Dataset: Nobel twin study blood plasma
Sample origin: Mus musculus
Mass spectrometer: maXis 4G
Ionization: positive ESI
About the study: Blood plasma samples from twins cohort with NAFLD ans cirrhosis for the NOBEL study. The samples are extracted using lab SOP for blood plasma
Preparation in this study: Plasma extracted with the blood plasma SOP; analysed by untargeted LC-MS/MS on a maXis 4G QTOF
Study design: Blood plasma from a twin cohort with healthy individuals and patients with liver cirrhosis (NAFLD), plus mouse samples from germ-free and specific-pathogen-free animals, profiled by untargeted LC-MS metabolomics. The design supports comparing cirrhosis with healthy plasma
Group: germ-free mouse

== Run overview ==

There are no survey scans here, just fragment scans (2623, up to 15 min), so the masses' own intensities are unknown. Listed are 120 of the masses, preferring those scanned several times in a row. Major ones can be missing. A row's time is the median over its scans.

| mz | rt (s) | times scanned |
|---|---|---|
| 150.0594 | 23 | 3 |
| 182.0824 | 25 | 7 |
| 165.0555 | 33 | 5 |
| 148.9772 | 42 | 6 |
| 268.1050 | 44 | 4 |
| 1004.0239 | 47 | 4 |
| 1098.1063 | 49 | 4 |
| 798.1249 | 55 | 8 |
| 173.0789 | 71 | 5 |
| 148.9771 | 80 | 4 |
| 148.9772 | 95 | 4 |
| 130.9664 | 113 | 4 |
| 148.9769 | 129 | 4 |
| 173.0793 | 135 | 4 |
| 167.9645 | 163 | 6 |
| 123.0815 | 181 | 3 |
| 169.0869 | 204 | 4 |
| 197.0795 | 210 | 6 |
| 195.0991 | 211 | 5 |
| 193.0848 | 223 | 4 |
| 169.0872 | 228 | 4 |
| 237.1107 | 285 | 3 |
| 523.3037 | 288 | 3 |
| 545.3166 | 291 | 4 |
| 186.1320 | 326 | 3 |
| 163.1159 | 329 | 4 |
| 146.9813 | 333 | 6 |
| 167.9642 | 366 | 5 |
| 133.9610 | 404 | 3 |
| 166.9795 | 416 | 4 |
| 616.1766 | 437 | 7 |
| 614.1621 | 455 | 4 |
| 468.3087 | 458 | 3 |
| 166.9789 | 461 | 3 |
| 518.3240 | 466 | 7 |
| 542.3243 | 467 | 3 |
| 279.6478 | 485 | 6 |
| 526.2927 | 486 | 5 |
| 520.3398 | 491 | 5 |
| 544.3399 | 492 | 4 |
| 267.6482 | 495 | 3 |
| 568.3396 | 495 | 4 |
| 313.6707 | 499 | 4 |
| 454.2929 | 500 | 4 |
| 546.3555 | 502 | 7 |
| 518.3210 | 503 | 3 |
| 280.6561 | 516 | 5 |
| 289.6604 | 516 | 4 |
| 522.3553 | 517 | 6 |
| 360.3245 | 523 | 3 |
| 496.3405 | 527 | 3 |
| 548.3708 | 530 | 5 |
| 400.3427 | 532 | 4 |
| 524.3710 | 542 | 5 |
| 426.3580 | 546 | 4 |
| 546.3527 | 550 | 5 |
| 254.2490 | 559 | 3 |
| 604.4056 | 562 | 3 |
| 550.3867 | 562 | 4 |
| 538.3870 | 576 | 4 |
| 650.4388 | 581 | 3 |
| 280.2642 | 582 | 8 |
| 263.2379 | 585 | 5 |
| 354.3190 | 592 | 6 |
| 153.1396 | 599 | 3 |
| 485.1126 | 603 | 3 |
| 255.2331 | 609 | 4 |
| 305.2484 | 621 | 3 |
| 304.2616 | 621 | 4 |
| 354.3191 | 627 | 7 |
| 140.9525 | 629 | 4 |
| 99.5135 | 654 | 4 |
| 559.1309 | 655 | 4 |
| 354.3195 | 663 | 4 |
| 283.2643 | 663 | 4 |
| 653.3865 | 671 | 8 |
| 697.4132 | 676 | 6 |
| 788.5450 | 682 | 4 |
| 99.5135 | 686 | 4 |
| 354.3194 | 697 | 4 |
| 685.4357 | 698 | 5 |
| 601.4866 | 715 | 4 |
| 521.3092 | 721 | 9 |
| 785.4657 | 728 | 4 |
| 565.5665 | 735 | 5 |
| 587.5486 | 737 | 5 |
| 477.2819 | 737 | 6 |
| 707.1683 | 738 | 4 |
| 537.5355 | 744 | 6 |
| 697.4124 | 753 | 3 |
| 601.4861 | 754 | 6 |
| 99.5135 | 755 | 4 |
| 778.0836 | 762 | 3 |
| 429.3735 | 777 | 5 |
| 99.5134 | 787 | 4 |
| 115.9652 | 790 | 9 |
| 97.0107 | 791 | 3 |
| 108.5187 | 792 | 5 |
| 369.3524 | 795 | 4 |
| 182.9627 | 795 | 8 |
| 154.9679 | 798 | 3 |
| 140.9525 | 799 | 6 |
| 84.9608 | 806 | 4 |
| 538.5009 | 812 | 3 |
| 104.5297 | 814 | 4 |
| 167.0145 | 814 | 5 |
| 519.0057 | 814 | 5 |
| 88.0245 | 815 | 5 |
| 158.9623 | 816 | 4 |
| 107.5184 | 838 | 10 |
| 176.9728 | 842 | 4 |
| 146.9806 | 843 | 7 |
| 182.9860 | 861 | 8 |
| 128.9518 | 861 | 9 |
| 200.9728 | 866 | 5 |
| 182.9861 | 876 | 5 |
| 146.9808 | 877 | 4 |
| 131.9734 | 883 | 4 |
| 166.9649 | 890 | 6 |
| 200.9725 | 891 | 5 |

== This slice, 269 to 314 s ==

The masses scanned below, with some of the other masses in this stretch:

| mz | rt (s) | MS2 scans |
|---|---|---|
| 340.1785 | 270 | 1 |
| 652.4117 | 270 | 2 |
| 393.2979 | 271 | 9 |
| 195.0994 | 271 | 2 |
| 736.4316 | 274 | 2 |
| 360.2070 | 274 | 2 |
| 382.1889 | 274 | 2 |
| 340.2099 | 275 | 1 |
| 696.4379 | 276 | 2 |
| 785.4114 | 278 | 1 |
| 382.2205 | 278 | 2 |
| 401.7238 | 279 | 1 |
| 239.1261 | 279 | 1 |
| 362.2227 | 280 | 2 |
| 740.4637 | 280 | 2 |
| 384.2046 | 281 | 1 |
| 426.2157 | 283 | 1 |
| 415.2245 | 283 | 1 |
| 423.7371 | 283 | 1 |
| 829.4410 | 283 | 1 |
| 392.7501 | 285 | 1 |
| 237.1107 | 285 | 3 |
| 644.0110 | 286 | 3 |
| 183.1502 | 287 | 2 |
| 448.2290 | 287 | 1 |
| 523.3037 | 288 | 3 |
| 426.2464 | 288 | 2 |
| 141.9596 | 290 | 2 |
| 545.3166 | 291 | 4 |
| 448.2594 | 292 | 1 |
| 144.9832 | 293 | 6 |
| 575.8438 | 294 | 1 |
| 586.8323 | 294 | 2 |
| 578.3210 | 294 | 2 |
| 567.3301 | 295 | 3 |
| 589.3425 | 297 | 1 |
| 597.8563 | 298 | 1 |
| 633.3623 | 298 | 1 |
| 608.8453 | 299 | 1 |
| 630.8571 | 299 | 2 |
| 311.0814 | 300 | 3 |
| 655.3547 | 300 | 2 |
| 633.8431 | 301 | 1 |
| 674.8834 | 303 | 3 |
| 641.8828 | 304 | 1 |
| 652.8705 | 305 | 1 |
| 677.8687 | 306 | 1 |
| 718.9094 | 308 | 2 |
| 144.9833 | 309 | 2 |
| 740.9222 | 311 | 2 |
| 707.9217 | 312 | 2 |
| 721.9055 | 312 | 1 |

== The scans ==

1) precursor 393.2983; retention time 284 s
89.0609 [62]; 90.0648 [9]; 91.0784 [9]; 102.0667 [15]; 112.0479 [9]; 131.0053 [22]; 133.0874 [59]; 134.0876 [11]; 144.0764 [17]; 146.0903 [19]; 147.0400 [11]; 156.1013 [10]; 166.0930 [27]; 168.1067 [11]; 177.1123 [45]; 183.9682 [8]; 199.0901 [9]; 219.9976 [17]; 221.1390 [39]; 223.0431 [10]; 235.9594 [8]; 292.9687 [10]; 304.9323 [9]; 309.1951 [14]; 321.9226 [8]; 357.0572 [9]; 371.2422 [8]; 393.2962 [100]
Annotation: Tentative composition C22H42NaO4+. This ion alone may not settle the call.

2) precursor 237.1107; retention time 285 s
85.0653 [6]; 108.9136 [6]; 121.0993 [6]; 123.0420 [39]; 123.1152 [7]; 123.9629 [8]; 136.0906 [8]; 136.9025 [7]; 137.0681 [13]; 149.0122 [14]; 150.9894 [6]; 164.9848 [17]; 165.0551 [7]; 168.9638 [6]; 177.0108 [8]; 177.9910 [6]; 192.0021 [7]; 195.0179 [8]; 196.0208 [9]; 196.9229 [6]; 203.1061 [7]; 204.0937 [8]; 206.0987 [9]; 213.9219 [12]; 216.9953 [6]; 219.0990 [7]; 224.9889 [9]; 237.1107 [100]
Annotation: Tentative composition C13H17O4+. A better scan would help confirm this.

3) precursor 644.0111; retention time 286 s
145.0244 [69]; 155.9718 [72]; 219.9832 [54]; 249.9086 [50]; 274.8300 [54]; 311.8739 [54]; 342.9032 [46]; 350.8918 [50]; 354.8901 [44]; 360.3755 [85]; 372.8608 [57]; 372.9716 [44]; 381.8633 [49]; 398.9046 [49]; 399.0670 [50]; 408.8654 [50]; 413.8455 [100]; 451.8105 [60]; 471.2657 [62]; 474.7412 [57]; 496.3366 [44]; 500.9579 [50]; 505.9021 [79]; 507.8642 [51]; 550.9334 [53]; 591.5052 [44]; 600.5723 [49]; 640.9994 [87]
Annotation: Reads as inorganic or metal-containing ion.

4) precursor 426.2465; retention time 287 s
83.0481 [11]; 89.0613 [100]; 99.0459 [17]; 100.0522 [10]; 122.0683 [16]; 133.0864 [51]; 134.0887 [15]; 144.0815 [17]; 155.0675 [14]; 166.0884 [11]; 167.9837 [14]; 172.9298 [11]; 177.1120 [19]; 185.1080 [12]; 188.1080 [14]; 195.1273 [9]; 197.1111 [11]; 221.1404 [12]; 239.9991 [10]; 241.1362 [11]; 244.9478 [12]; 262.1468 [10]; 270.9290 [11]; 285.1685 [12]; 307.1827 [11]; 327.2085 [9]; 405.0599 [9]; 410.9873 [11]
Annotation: Unknown.

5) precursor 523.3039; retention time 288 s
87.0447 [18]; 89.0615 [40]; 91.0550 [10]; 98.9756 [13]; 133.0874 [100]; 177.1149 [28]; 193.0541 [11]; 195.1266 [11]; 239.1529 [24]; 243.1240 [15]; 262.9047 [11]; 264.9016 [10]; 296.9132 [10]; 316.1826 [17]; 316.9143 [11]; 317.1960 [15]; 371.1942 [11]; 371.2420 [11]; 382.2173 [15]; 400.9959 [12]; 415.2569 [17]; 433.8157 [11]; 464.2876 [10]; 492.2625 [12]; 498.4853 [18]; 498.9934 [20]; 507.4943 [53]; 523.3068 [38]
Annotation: Tentative composition C30H44NaO6+. A better scan would help confirm this.

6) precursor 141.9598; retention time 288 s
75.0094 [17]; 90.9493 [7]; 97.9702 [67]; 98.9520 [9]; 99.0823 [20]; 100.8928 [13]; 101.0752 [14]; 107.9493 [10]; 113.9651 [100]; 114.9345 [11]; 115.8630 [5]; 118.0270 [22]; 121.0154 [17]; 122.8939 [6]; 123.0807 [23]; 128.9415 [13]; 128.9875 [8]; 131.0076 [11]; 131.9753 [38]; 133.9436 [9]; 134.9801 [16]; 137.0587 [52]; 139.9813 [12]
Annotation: Reads as inorganic or metal-containing ion.

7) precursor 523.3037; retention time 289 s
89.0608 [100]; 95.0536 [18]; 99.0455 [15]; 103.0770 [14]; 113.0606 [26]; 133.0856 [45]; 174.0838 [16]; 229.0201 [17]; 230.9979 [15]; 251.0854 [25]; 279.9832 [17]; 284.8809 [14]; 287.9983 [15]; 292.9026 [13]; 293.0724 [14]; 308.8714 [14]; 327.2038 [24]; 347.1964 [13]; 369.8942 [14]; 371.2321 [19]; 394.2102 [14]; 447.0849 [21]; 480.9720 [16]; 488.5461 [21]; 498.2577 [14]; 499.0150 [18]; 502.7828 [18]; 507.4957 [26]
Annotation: Tentative composition C30H44NaO6+. Much of the strong signal is not assigned to this ion.

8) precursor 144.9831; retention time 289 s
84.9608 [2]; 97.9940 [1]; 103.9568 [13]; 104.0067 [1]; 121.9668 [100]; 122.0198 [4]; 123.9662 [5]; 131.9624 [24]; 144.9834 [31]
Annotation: Probably not a sample metabolite as such: chromium adduct ion, CrC2H7NO3+. A better scan would help confirm this.

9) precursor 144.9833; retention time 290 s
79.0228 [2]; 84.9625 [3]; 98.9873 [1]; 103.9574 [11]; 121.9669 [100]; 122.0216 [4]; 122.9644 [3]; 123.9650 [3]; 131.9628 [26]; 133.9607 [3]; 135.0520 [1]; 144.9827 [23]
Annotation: Probably not a sample metabolite as such: chromium adduct ion, CrC2H7NO3+. A better scan would help confirm this.

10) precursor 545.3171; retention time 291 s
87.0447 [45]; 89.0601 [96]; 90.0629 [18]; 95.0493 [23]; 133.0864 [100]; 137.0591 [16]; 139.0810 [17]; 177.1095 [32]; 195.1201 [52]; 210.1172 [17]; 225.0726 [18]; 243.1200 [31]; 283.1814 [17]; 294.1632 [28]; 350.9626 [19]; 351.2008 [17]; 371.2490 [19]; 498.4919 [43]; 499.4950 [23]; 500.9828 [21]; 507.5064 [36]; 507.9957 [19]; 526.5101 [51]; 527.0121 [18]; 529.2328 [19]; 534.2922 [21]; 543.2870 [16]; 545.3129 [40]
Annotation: Unknown.

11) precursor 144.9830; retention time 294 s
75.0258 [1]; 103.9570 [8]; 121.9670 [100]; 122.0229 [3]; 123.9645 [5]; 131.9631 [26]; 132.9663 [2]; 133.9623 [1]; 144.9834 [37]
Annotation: Probably not a sample metabolite as such: chromium adduct ion, CrC2H7NO3+. A better scan would help confirm this.

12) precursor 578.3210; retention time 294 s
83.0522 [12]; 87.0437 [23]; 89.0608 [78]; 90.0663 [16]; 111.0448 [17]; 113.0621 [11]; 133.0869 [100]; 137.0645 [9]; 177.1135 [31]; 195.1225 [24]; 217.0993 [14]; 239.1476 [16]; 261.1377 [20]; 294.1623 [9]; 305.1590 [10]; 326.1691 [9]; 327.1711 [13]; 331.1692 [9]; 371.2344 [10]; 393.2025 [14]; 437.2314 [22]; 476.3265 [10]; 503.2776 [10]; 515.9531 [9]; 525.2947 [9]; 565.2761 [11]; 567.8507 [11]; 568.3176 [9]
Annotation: No confident match or formula.

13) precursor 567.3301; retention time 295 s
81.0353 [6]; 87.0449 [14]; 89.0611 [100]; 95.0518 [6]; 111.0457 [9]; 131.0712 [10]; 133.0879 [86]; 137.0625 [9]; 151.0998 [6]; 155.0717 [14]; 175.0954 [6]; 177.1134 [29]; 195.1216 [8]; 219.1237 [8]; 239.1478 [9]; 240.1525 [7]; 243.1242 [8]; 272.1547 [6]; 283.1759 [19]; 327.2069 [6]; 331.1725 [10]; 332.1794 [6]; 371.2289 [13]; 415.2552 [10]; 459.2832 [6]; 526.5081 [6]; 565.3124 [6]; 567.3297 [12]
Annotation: No confident match or formula.

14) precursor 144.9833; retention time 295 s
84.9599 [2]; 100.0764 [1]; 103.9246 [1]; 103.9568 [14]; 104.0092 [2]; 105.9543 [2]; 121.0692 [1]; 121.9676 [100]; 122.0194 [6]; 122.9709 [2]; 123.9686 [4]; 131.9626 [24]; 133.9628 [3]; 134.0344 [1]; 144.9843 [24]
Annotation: Probably not a sample metabolite as such: chromium adduct ion, CrC2H7NO3+. A better scan would help confirm this.

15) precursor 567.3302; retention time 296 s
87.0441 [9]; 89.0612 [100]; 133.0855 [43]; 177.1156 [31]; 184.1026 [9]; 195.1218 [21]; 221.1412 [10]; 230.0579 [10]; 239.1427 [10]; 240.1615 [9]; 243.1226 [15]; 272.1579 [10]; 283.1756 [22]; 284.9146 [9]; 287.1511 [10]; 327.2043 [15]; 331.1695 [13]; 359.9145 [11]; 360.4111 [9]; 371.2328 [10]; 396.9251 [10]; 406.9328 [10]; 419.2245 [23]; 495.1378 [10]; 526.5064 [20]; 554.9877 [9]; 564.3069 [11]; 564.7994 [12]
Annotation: Tentative composition C32H48NaO7+.

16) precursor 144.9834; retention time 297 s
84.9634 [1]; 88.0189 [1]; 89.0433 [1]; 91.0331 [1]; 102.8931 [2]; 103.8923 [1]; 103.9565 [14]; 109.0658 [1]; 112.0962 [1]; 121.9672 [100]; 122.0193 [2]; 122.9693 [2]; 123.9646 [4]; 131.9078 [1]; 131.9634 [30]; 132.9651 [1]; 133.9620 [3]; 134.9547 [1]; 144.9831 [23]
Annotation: Probably not a sample metabolite as such: chromium adduct ion, CrC2H7NO3+. A better scan would help confirm this.

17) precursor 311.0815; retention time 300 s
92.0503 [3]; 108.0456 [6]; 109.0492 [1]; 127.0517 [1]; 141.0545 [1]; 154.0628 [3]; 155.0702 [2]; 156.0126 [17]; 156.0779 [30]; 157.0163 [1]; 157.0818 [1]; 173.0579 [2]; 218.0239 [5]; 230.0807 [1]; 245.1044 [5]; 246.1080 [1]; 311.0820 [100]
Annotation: Likely Sulfadimethoxine, COc1cc(NS(=O)(=O)c2ccc(N)cc2)nc(OC)n1 (C12H14N4O4S, [M+H]+).
Fragment ions: 311.0820 = C12H15N4O4S+ (precursor) | 245.1044 = C12H13N4O2+ (loss of H2O2S) | 218.0239 = C6H8N3O4S+ (loss of C6H7N) | 155.0702 = C8H11O3+ | 154.0628 = C8H10O3+• | 141.0545 = C7H9O3+ | 92.0503 = C6H6N+
Ranked candidates for C12H14N4O4S [M+H]+: Sulfadimethoxine, COc1cc(NS(=O)(=O)c2ccc(N)cc2)nc(OC)n1, p=79% | sulphamoprine, COc1cc(OC)nc(NS(=O)(=O)c2ccc(N)cc2)n1, p=9% | Sulfadoxine, COc1ncnc(NS(=O)(=O)c2ccc(N)cc2)c1OC, p=5% | something else, p=7%

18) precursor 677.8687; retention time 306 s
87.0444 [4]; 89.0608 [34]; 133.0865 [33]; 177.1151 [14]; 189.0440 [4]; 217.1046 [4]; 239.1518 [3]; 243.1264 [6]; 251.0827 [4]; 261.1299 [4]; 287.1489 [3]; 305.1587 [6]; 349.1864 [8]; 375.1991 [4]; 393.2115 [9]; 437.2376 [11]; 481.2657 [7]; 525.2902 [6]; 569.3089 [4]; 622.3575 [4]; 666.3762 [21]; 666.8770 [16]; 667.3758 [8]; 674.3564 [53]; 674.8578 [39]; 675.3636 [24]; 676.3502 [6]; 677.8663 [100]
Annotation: No confident match or formula.

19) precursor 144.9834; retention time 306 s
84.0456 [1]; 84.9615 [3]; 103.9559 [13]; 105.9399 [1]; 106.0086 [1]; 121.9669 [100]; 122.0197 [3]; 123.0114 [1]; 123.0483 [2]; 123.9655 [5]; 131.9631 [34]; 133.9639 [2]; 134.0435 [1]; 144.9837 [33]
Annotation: Probably not a sample metabolite as such: chromium adduct ion, CrC2H7NO3+. A better scan would help confirm this.

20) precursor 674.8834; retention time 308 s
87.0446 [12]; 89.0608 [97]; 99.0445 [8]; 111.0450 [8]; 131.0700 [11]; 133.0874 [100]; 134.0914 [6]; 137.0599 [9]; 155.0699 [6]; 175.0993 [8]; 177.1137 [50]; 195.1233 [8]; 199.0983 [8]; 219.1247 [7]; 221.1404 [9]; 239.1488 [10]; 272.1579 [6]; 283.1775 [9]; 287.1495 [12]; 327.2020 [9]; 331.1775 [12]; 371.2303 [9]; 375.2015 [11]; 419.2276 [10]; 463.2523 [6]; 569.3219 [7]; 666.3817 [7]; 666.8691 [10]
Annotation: No confident match or formula.

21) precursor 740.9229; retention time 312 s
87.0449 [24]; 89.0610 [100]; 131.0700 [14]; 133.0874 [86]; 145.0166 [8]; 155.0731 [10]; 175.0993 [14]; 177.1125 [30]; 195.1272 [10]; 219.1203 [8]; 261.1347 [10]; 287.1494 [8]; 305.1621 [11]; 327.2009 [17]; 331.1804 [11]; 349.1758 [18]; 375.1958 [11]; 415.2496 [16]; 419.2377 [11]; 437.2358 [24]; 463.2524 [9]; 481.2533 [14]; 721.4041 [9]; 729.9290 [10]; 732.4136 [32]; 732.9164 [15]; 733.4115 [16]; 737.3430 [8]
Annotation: No annotation.

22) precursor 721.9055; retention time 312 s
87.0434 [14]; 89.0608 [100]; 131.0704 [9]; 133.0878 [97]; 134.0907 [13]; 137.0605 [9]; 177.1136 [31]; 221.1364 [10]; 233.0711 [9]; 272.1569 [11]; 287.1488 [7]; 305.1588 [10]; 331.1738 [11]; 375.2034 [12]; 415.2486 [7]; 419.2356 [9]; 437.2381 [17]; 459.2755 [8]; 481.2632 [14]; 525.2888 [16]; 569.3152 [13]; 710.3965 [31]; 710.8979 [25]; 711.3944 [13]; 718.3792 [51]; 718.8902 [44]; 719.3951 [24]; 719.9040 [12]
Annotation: Not annotated.

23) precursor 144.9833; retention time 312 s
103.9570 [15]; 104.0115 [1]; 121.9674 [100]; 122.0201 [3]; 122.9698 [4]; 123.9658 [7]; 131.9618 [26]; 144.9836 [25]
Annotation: Probably not a sample metabolite as such: chromium adduct ion, CrC2H7NO3+. A better scan would help confirm this.

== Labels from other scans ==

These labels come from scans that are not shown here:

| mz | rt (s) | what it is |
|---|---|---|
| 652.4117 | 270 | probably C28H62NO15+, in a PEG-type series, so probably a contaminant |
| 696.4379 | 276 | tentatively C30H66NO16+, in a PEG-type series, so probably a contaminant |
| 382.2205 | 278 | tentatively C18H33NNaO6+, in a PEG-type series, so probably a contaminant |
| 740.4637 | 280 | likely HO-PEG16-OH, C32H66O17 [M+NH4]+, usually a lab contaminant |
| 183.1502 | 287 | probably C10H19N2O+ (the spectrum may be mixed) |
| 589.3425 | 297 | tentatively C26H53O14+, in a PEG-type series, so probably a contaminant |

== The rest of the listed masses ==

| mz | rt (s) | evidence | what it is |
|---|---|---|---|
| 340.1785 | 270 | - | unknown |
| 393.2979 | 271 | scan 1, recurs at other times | tentatively C22H42NaO4+ (perhaps background, or a peak's tail) |
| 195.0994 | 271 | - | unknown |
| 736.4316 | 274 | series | probably a PEG-type polymer or detergent, one of a series with steps of C2H4O |
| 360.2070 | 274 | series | probably a PEG-type polymer or detergent, one of a series with steps of C2H4O |
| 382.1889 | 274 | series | probably a PEG-type polymer or detergent, one of a series with steps of C2H4O |
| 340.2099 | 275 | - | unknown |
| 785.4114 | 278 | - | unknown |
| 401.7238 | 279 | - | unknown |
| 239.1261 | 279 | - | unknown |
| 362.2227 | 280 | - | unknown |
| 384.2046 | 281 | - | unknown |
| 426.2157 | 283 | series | probably a PEG-type polymer or detergent, one of a series with steps of C2H4O |
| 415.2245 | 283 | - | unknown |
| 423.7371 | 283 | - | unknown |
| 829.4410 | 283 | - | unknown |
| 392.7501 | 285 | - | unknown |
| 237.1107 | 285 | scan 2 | tentatively C13H17O4+ |
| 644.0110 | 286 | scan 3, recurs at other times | probably an inorganic or metal-containing ion (perhaps background, or a peak's tail) |
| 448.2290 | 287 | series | probably a PEG-type polymer or detergent, one of a series with steps of C2H4O |
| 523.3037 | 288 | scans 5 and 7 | tentatively C30H44NaO6+, in a PEG-type series, so probably a contaminant |
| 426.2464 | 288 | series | probably a PEG-type polymer or detergent, one of a series with steps of C2H4O |
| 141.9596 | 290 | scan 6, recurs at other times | probably an inorganic or metal-containing ion (perhaps background, or a peak's tail) |
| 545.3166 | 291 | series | probably a PEG-type polymer or detergent, one of a series with steps of C2H4O |
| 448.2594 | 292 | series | probably a PEG-type polymer or detergent, one of a series with steps of C2H4O |
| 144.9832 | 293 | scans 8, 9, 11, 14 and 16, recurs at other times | probably a chromium adduct ion (perhaps background, or a peak's tail) |
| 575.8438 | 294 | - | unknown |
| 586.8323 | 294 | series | probably a PEG-type polymer or detergent, one of a series with steps of C2H4O |
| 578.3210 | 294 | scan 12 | unknown |
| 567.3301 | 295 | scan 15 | tentatively C32H48NaO7+, in a PEG-type series, so probably a contaminant |
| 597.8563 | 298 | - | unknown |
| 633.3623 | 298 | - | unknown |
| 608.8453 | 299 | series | probably a PEG-type polymer or detergent, one of a series with steps of C2H4O |
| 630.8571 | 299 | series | probably a PEG-type polymer or detergent, one of a series with steps of C2H4O |
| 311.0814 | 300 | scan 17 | likely Sulfadimethoxine, C12H14N4O4S [M+H]+, often an added standard |
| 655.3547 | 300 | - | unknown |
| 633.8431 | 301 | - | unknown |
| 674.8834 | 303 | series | probably a PEG-type polymer or detergent, one of a series with steps of C2H4O |
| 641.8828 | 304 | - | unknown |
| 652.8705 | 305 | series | probably a PEG-type polymer or detergent, one of a series with steps of C2H4O |
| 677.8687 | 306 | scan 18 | unknown |
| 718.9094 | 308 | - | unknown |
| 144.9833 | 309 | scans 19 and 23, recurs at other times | probably a chromium adduct ion (perhaps background, or a peak's tail) |
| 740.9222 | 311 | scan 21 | unknown |
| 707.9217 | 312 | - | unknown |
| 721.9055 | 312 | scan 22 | unknown |